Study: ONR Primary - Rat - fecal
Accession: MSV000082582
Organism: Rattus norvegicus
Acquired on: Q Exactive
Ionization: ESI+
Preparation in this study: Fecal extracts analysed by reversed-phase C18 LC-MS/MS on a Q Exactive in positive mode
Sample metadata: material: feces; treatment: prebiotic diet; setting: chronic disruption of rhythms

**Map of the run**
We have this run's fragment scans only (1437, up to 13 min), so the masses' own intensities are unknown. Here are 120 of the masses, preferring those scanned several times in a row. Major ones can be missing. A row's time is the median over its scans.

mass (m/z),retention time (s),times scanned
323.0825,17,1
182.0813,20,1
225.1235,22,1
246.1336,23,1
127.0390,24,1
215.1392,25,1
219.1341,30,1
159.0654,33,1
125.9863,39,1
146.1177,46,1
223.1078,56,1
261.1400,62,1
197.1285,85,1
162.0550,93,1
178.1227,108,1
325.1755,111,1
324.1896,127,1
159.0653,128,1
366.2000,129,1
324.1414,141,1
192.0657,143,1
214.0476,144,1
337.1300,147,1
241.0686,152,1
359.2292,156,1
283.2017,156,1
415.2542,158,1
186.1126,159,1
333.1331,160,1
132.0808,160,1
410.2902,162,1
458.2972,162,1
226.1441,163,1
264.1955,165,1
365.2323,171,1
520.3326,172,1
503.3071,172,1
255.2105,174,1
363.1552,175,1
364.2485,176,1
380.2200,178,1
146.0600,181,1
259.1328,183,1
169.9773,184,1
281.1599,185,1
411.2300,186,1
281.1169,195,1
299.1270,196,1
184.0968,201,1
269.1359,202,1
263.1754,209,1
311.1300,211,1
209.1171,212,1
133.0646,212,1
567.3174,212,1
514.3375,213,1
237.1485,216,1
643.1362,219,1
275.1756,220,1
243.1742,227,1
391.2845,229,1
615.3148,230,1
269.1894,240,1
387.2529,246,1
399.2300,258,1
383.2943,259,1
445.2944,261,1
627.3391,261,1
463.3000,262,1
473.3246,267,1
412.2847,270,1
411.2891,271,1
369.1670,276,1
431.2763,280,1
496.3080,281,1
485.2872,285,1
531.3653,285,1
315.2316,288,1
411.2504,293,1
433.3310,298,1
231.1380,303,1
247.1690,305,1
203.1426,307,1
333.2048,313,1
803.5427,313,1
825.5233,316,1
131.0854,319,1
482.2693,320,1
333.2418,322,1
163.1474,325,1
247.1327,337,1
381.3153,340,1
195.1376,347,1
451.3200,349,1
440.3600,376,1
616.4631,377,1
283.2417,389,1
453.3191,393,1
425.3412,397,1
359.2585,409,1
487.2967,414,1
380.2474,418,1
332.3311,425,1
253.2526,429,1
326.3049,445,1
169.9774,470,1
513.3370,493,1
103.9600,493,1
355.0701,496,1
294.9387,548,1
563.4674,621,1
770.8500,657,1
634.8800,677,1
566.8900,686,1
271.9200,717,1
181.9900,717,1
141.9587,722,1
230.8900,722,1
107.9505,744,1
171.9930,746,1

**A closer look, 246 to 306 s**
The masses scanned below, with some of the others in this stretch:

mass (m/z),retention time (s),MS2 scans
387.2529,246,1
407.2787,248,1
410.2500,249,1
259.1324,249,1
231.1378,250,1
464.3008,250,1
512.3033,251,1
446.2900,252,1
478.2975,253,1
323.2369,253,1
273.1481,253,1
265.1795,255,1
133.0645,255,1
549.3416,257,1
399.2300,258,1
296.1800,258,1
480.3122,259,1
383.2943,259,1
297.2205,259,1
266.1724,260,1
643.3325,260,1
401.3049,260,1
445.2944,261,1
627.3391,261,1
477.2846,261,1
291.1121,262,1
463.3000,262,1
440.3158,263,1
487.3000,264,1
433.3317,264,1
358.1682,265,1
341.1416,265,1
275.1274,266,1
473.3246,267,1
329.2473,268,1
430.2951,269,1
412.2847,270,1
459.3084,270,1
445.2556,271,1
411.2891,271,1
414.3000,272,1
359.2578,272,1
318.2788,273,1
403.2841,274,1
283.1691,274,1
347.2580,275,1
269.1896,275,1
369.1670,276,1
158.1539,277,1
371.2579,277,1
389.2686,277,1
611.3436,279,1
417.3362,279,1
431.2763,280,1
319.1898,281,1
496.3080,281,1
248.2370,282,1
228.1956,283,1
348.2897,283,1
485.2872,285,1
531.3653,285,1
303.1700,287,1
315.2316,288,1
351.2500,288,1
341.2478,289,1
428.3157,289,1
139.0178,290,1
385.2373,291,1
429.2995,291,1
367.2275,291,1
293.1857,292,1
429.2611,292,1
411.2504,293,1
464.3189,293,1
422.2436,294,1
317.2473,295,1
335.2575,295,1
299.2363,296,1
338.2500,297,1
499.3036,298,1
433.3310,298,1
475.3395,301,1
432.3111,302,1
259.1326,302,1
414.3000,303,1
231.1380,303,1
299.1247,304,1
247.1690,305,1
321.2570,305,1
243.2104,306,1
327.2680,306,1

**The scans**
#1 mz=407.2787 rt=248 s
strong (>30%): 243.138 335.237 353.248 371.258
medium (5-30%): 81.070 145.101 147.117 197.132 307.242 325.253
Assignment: [M+H]+ of 3-alpha-7-beta-12-keto (C24H38O5); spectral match. C12(C)C(=O)CC3C(C(O)CC4CC(O)CCC43C)C1CCC2C(C)CCC(=O)O Stereochemistry is not determined.
Peak assignments: 81.070: C6H9+; 145.101: C11H13+; 147.117: C11H15+; 197.132: C15H17+; 307.242: C23H31+; 325.253: C23H33O+; 335.237: C24H31O+; 353.248: C24H33O2+; 371.258: C24H35O3+

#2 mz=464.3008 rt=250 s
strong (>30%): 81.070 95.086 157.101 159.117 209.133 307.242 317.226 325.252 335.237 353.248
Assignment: Likely formula C26H41NO6 ([M+H]+, ion C26H42NO6+). Confidence 0.97.
Peak assignments: 81.070: C6H9+; 95.086: C7H11+; 157.101: C12H13+; 159.117: C12H15+; 209.133: C16H17+; 307.242: C23H31+; 317.226: C24H29+; 325.252: C23H33O+; 335.237: C24H31O+; 353.248: C24H33O2+
Possible structures for C26H41NO6 [M+H]+ (probability): CC(=CCC(=O)NCC(=O)O)C1CCC2C3C(O)C(O)C4CC(O)CCC4(C)C3CCC12C (in silico) (11%); none of these (89%)

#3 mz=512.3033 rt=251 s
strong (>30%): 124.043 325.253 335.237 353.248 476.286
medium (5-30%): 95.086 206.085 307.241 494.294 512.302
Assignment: Tentative composition C27H46NO6S+. Confidence 0.61.
Peak assignments: 95.086: C7H11+; 124.043: C3H10NO2S+; 206.085: C8H16NO3S+; 325.253: C23H33O+; 335.237: C24H31O+; 353.248: C24H33O2+; 476.286: C27H42NO4S+; 494.294: C27H44NO5S+; 512.302: C27H46NO6S+ (precursor)

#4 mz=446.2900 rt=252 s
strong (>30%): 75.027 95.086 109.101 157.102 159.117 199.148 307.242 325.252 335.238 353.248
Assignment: Elutes with scan 2, and together they fit one molecule, C26H41NO6, as [M+H]+ there and [M+H-H2O]+ here. That would make the ion C26H40NO5+.
Peak assignments: 95.086: C7H11+; 109.101: C8H13+; 157.102: C12H13+; 159.117: C12H15+; 199.148: C15H19+; 307.242: C23H31+; 325.252: C23H33O+; 335.238: C24H31O+; 353.248: C24H33O2+

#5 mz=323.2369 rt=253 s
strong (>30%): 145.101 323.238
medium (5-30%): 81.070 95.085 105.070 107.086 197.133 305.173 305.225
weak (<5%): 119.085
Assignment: The ion is C23H31O+. Confidence 1.00.
Peak assignments: 81.070: C6H9+; 95.085: C7H11+; 105.070: C8H9+; 107.086: C8H11+; 119.085: C9H11+; 145.101: C11H13+; 197.133: C15H17+; 305.225: C23H29+; 323.238: C23H31O+ (precursor)

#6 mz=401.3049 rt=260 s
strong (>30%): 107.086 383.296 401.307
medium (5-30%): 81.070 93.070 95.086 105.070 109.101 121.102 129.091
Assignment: Level 3: related to the [M+H-H2O]+ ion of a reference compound, CCOC(=O)CCC(C)C1CCC2C3CCC4CC(O)CCC4(C)C3CC(O)C12C, with -H2 (-2.0157 Da). That gives C26H41O3+. The link is tentative.
Peak assignments: 81.070: C6H9+; 93.070: C7H9+; 95.086: C7H11+; 105.070: C8H9+; 107.086: C8H11+; 109.101: C8H13+; 121.102: C9H13+; 383.296: C26H39O2+; 401.307: C26H41O3+ (precursor)

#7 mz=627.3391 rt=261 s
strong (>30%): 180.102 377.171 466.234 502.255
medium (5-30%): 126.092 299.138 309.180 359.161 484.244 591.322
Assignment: Likely formula C33H46N4O8 ([M+H]+, ion C33H47N4O8+). Confidence 0.90.
Peak assignments: 126.092: C7H12NO+; 180.102: C10H14NO2+; 299.138: C17H19N2O3+; 309.180: C16H25N2O4+; 359.161: C19H23N2O5+; 377.171: C19H25N2O6+; 466.234: C26H32N3O5+; 484.244: C26H34N3O6+; 502.255: C26H36N3O7+

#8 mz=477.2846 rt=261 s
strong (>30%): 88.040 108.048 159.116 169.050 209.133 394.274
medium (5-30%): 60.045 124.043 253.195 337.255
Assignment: Tentative composition C27H41O7+. Confidence 0.79.
Peak assignments: 159.116: C12H15+; 169.050: C8H9O4+; 209.133: C16H17+; 253.195: C19H25+; 337.255: C24H33O+; 394.274: C23H38O5+•

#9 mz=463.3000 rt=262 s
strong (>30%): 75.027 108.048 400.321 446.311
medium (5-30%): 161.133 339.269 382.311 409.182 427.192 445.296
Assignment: Low-mass fragments fit 161.133 C12H17+.

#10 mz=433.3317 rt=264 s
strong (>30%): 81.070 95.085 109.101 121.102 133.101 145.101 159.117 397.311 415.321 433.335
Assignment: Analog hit: cholic acid | CC(CCC(=O)O)C1CCC2C3C(O)CC4CC(O)CCC4(C)C3CC(O)C12C | [M+H-H2O]+ | delta +42.0470 | +C3H6. Ion formula C27H45O4+. The formula is firmer than the structure.
Peak assignments: 81.070: C6H9+; 95.085: C7H11+; 109.101: C8H13+; 121.102: C9H13+; 133.101: C10H13+; 145.101: C11H13+; 159.117: C12H15+; 397.311: C27H41O2+; 415.321: C27H43O3+; 433.335: C27H45O4+ (precursor)

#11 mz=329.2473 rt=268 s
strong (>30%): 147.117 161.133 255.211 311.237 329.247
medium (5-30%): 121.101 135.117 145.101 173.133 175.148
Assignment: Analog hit: Androsterone | CC12CCC3C(CCC4CC(O)CCC43C)C1CCC2=O | [M+H-H2O]+ | delta +56.0262 | +C3H4O. That gives C22H33O2+. The scaffold is a hypothesis.
Peak assignments: 121.101: C9H13+; 135.117: C10H15+; 145.101: C11H13+; 147.117: C11H15+; 161.133: C12H17+; 173.133: C13H17+; 175.148: C13H19+; 255.211: C19H27+; 311.237: C22H31O+; 329.247: C22H33O2+ (precursor)

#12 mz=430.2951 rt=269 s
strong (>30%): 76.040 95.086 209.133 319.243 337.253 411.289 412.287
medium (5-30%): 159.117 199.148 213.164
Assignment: glycocholic acid, C26H43NO6, [M+H-2H2O]+, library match (level 2). SMILES O=C(CCC(C)C1CCC2C3C(O)CC4CC(O)CCC4(C)C3CC(O)C12C)NCC(=O)O.
Peak assignments: 76.040: C2H6NO2+; 95.086: C7H11+; 159.117: C12H15+; 199.148: C15H19+; 209.133: C16H17+; 213.164: C16H21+; 319.243: C24H31+; 337.253: C24H33O+; 412.287: C26H38NO3+

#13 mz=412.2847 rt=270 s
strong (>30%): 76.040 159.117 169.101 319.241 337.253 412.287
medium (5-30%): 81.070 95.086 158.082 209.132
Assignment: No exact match. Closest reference: glycodeoxycholic acid, CC(CCC(=O)NCC(=O)O)C1CCC2C3CCC4CC(O)CCC4(C)C3CC(O)C12C ([M+H-2H2O]+ 414.3003), shifted by -2.0157 (-H2). That gives C26H38NO3+. The formula is firmer than the structure.
Peak assignments: 76.040: C2H6NO2+; 81.070: C6H9+; 95.086: C7H11+; 158.082: C7H12NO3+; 159.117: C12H15+; 169.101: C13H13+; 209.132: C16H17+; 319.241: C24H31+; 337.253: C24H33O+; 412.287: C26H38NO3+ (precursor)

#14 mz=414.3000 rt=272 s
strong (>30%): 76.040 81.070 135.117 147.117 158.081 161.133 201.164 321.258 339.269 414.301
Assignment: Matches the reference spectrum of Glycoursodeoxycholic acid. Formula C26H43NO5, ion [M+H-2H2O]+, structure CC(CCC(=O)NCC(=O)O)C1CCC2C3C(O)CC4CC(O)CCC4(C)C3CCC12C. Isomers are not excluded.
Peak assignments: 76.040: C2H6NO2+; 81.070: C6H9+; 135.117: C10H15+; 147.117: C11H15+; 158.081: C7H12NO3+ (*C(C)CCC(=O)NCC(=O)O); 161.133: C12H17+; 201.164: C15H21+; 321.258: C24H33+; 339.269: C24H35O+; 414.301: C26H40NO3+ (precursor)

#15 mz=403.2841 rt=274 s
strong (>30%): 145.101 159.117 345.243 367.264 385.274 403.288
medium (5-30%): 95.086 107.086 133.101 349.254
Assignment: Level 3: related to the [M+H-H2O]+ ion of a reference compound, CC(CCC(=O)O)C1CCC2C3CC(=O)C4CC(O)CCC4(C)C3CCC12C, with +CH2O (+30.0106 Da). Ion formula C25H39O4+. Treat the relationship as a lead only.
Peak assignments: 95.086: C7H11+; 107.086: C8H11+; 133.101: C10H13+; 145.101: C11H13+; 159.117: C12H15+; 349.254: C25H33O+; 367.264: C25H35O2+; 385.274: C25H37O3+; 403.288: C25H39O4+ (precursor)

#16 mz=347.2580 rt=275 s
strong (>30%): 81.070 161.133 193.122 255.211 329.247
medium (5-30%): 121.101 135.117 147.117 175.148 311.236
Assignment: The ion is C22H35O3+. Confidence 1.00.
Peak assignments: 81.070: C6H9+; 121.101: C9H13+; 135.117: C10H15+; 147.117: C11H15+; 161.133: C12H17+; 175.148: C13H19+; 193.122: C12H17O2+; 255.211: C19H27+; 311.236: C22H31O+; 329.247: C22H33O2+
Possible structures (probability): CC1C(=O)OC2CC3C4CCC5CC(O)CCC5(C)C4CCC3(C)C21 as [M+H]+ (13%); Dinordeoxycholic acid, CC(C(=O)O)C1CCC2C3CCC4CC(O)CCC4(C)C3CC(O)C12C as [M+H-H2O]+ (6%); Bis-nor-chenodeoxycholic-acid, CC(C(=O)O)C1CCC2C3C(O)CC4CC(O)CCC4(C)C3CCC12C as [M+H-H2O]+ (4%); none of these (77%)

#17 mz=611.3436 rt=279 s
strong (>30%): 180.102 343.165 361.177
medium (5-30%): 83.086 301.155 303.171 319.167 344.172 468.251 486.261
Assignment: Likely formula C33H46N4O7 ([M+H]+, ion C33H47N4O7+). Confidence 0.96.
Peak assignments: 83.086: C6H11+; 180.102: C10H14NO2+; 301.155: C17H21N2O3+; 303.171: C17H23N2O3+; 319.167: C17H23N2O4+; 343.165: C19H23N2O4+; 344.172: C16H26NO7+; 361.177: C19H25N2O5+; 486.261: C26H36N3O6+

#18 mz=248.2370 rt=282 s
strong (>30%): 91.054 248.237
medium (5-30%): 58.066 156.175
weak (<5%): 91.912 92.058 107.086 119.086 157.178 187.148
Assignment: The ion is C17H30N+. Confidence 1.00. Class: Benzene and substituted derivatives.
Peak assignments: 58.066: C3H8N+; 91.054: C7H7+; 156.175: C10H22N+; 248.237: C17H30N+ (precursor)

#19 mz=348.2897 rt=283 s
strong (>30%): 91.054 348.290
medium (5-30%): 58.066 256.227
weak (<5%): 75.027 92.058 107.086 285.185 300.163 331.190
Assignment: Likely formula C22H38NO2 ([M]+, ion C22H38NO2+). Confidence 0.95.
Peak assignments: 58.066: C3H8N+; 91.054: C7H7+; 256.227: C15H30NO2+; 348.290: C22H38NO2+ (precursor)
Possible structures for C22H38NO2 [M]+ (probability): C[N+](C)(CCCCCCCCCCCCC(=O)O)Cc1ccccc1 (in silico) (19%); none of these (81%)

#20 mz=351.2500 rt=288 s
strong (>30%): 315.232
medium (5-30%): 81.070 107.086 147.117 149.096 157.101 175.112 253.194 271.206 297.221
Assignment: Likely formula C21H34O4 ([M+H]+, ion C21H35O4+). Confidence 0.91. Class: Steroids and steroid derivatives.
Peak assignments: 81.070: C6H9+; 107.086: C8H11+; 147.117: C11H15+; 149.096: C10H13O+; 157.101: C12H13+; 175.112: C12H15O+; 253.194: C19H25+; 271.206: C19H27O+; 297.221: C21H29O+; 315.232: C21H31O2+
Possible structures for C21H34O4 [M+H]+ (probability): 3alpha,20alpha,21-Trihydroxy-5beta-pregnane-11-one, CC12CC(=O)C3C(CCC4CC(O)CCC43C)C1CCC2C(O)CO (30%); Pregnanetriolone, CC(O)C1(O)CCC2C3CCC4CC(O)CCC4(C)C3C(=O)CC21C (7%); none of these (63%)

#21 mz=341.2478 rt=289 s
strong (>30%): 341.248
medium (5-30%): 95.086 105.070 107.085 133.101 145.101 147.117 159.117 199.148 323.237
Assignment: The ion is C23H33O2+. Confidence 1.00. Class: Steroids and steroid derivatives.
Peak assignments: 95.086: C7H11+; 105.070: C8H9+; 107.085: C8H11+; 133.101: C10H13+; 145.101: C11H13+; 147.117: C11H15+; 159.117: C12H15+; 199.148: C15H19+; 323.237: C23H31O+; 341.248: C23H33O2+ (precursor)

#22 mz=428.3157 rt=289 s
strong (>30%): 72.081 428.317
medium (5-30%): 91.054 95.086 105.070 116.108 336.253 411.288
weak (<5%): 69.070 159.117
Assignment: The ion is C27H42NO3+. Confidence 1.00.
Peak assignments: 69.070: C5H9+; 72.081: C4H10N+; 91.054: C7H7+; 95.086: C7H11+; 105.070: C8H9+; 116.108: C6H14NO+; 159.117: C12H15+; 336.253: C20H34NO3+; 411.288: C27H39O3+; 428.317: C27H42NO3+ (precursor)

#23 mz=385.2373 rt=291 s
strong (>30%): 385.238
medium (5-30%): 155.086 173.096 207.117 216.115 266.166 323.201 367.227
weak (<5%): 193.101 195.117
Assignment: The ion is C24H33O4+. Confidence 0.97.
Peak assignments: 155.086: C12H11+; 173.096: C12H13O+; 193.101: C15H13+; 195.117: C15H15+; 207.117: C16H15+; 216.115: C14H16O2+•; 266.166: C19H22O+•; 323.201: C22H27O2+; 367.227: C24H31O3+; 385.238: C24H33O4+ (precursor)

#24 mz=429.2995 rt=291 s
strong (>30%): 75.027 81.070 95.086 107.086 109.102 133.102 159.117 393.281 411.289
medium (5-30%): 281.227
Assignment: The ion is C27H41O4+. Confidence 0.99.
Peak assignments: 81.070: C6H9+; 95.086: C7H11+; 107.086: C8H11+; 109.102: C8H13+; 133.102: C10H13+; 159.117: C12H15+; 281.227: C21H29+; 393.281: C27H37O2+; 411.289: C27H39O3+

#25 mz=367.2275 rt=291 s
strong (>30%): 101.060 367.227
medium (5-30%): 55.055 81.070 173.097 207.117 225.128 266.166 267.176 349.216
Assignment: Tentative composition C24H31O3+. Confidence 0.78.
Peak assignments: 55.055: C4H7+; 81.070: C6H9+; 101.060: C5H9O2+; 173.097: C12H13O+; 207.117: C16H15+; 225.128: C16H17O+; 266.166: C19H22O+•; 267.176: C19H23O+; 349.216: C24H29O2+; 367.227: C24H31O3+ (precursor)

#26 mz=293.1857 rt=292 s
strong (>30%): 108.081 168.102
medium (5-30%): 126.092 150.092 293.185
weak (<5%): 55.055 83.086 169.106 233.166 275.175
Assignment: The ion is C16H25N2O3+. Confidence 0.98.
Peak assignments: 83.086: C6H11+; 108.081: C7H10N+; 126.092: C7H12NO+; 150.092: C9H12NO+; 168.102: C9H14NO2+; 275.175: C16H23N2O2+; 293.185: C16H25N2O3+ (precursor)

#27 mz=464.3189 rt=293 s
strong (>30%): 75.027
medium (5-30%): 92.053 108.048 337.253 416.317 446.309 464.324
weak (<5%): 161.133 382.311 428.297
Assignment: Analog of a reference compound (CSCCNC1CCC2(C)C(C1)CC(O)C1C2CC(O)C2(C)C(C(C)CCC(=O)O)CCC12); mass difference -18.0106, -H2O. Ion formula C27H46NO3S+. The scaffold is a hypothesis.
Peak assignments: 75.027: C3H7S+; 92.053: C3H10NS+; 161.133: C12H17+; 337.253: C24H33O+; 428.297: C27H42NOS+; 446.309: C27H44NO2S+; 464.324: C27H46NO3S+ (precursor)

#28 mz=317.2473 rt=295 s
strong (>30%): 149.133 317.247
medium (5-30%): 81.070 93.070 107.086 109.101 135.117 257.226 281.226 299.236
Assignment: The ion is C21H33O2+. Confidence 1.00.
Peak assignments: 81.070: C6H9+; 93.070: C7H9+; 107.086: C8H11+; 109.101: C8H13+; 135.117: C10H15+; 149.133: C11H17+; 257.226: C19H29+; 281.226: C21H29+; 299.236: C21H31O+; 317.247: C21H33O2+ (precursor)

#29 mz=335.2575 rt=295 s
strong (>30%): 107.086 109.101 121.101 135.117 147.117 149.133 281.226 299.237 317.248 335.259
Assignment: Formula C21H34O3, ion [M+H]+. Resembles 11-Keto-pregnanediol (CC(O)C1CCC2C3CCC4CC(O)CCC4(C)C3C(=O)CC12C) but not peak for peak; possibly an isomer.
Peak assignments: 107.086: C8H11+; 109.101: C8H13+; 121.101: C9H13+; 135.117: C10H15+; 147.117: C11H15+; 149.133: C11H17+; 281.226: C21H29+; 299.237: C21H31O+; 317.248: C21H33O2+; 335.259: C21H35O3+ (precursor)

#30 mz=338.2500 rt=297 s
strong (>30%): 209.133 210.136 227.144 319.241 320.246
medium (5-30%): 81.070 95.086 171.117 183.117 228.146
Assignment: Low-mass fragments fit 95.086 C7H11+, 81.070 C6H9+.

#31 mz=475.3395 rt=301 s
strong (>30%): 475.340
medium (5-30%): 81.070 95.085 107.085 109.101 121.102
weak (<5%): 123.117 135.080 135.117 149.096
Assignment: Tentative composition C29H47O5+. Another ion of the same compound would help confirm this. Confidence 0.61.
Peak assignments: 81.070: C6H9+; 95.085: C7H11+; 107.085: C8H11+; 109.101: C8H13+; 121.102: C9H13+; 123.117: C9H15+; 135.080: C9H11O+; 135.117: C10H15+; 149.096: C10H13O+; 475.340: C29H47O5+ (precursor)

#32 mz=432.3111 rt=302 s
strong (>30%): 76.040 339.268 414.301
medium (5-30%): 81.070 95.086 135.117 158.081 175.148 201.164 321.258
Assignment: Putatively Glycoursodeoxycholic acid (C26H43NO5, [M+H-H2O]+): CC(CCC(=O)NCC(=O)O)C1CCC2C3C(O)CC4CC(O)CCC4(C)C3CCC12C.
Peak assignments: 76.040: C2H6NO2+; 81.070: C6H9+; 95.086: C7H11+; 135.117: C10H15+; 158.081: C7H12NO3+ (*C(C)CCC(=O)NCC(=O)O); 175.148: C13H19+; 201.164: C15H21+; 321.258: C24H33+; 339.268: C24H35O+; 414.301: C26H40NO3+

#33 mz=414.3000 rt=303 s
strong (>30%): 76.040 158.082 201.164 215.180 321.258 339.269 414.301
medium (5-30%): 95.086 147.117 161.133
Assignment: Comes out with scan 32, and together they fit one molecule, C26H43NO5, as [M+H-H2O]+ there and [M+H-2H2O]+ here. The ion is then C26H40NO3+.
Peak assignments: 76.040: C2H6NO2+; 95.086: C7H11+; 147.117: C11H15+; 158.082: C7H12NO3+; 161.133: C12H17+; 201.164: C15H21+; 215.180: C16H23+; 321.258: C24H33+; 339.269: C24H35O+; 414.301: C26H40NO3+ (precursor)

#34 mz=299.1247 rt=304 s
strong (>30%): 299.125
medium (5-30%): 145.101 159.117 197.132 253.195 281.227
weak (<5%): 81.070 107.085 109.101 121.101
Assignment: The ion is C16H20NaO4+. Another ion of the same compound would help confirm this. Confidence 0.92.
Peak assignments: 81.070: C6H9+; 107.085: C8H11+; 109.101: C8H13+; 121.101: C9H13+; 145.101: C11H13+; 159.117: C12H15+; 197.132: C15H17+; 299.125: C16H20NaO4+ (precursor)

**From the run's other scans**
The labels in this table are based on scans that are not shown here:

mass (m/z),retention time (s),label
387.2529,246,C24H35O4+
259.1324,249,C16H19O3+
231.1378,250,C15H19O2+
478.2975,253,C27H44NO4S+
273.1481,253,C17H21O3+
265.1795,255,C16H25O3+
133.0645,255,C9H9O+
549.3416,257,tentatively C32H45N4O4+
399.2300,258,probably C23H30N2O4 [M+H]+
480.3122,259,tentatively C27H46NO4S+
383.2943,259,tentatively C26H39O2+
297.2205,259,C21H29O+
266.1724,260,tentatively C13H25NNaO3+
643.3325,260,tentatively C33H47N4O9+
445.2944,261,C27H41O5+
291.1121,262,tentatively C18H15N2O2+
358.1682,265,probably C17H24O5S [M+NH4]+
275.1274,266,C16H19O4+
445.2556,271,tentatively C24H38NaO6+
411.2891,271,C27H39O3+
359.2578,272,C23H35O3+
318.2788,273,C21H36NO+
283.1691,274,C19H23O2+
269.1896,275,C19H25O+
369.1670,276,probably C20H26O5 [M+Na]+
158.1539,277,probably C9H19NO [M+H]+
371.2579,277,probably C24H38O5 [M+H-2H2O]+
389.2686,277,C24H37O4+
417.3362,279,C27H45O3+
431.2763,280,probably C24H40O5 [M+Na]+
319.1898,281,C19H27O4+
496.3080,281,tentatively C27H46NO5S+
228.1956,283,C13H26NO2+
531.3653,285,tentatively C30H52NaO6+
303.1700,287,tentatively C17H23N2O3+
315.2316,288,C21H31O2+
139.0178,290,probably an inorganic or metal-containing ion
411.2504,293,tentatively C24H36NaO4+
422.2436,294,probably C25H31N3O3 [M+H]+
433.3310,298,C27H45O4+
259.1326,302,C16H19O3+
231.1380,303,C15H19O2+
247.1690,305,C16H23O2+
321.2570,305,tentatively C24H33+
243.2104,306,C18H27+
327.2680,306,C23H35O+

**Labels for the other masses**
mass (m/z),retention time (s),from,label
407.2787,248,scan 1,"putatively 3-alpha-7-beta-12-keto, C24H38O5 [M+H]+"
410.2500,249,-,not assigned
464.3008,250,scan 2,probably C26H41NO6 [M+H]+
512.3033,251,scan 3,tentatively C27H46NO6S+
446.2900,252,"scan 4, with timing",probably [M+H-H2O]+ of the molecule that gives 464.3008 (C26H41NO6)
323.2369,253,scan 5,C23H31O+
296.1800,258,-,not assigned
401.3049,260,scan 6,C26H41O3+
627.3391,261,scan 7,probably C33H46N4O8 [M+H]+
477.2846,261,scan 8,tentatively C27H41O7+
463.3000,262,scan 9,not assigned
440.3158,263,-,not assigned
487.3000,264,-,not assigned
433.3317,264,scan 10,C27H45O4+
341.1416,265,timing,probably [M+H]+ of the molecule that gives 358.1682 (C17H24O5S)
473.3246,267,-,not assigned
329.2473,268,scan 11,C22H33O2+
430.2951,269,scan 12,"putatively glycocholic acid, C26H43NO6 [M+H-2H2O]+"
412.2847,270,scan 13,C26H38NO3+
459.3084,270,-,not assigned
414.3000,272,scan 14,"putatively Glycoursodeoxycholic acid, C26H43NO5 [M+H-2H2O]+"
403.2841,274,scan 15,C25H39O4+
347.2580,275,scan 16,C22H35O3+
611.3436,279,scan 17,probably C33H46N4O7 [M+H]+
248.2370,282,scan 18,C17H30N+
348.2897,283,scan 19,probably C22H38NO2 [M]+
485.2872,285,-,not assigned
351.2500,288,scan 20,probably C21H34O4 [M+H]+
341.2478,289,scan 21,C23H33O2+
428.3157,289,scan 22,C27H42NO3+
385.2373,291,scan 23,C24H33O4+
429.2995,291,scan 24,C27H41O4+
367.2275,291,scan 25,tentatively C24H31O3+
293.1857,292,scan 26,C16H25N2O3+
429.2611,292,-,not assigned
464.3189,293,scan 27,C27H46NO3S+
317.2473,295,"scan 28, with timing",probably [M+H-H2O]+ of the molecule that gives 335.2575 (tentatively 11-Keto-pregnanediol or an isomer)
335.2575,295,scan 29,"tentatively 11-Keto-pregnanediol or an isomer, C21H34O3 [M+H]+"
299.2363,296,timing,probably [M+H-2H2O]+ of the molecule that gives 335.2575 (tentatively 11-Keto-pregnanediol or an isomer)
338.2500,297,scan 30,not assigned
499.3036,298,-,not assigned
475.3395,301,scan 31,tentatively C29H47O5+
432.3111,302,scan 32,"putatively Glycoursodeoxycholic acid, C26H43NO5 [M+H-H2O]+"
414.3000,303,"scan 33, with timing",probably [M+H-2H2O]+ of the molecule that gives 432.3111 (putatively Glycoursodeoxycholic acid)
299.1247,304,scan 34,probably C16H20NaO4+

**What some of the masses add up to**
- At 250 s, 2 masses probably come from one molecule, C26H41NO6: 464.3008 [M+H]+ and 446.2900 [M+H-H2O]+.
- At 265 s, 2 masses probably come from one molecule, C17H24O5S: 358.1682 [M+NH4]+ and 341.1416 [M+H]+.
- At 295 s, 3 masses probably come from one molecule, tentatively 11-Keto-pregnanediol or an isomer (C21H34O3): 335.2575 [M+H]+, 317.2473 [M+H-H2O]+ and 299.2363 [M+H-2H2O]+.
- At 302 s, 2 masses probably come from one molecule, putatively Glycoursodeoxycholic acid (C26H43NO5): 432.3111 [M+H-H2O]+ and 414.3000 [M+H-2H2O]+.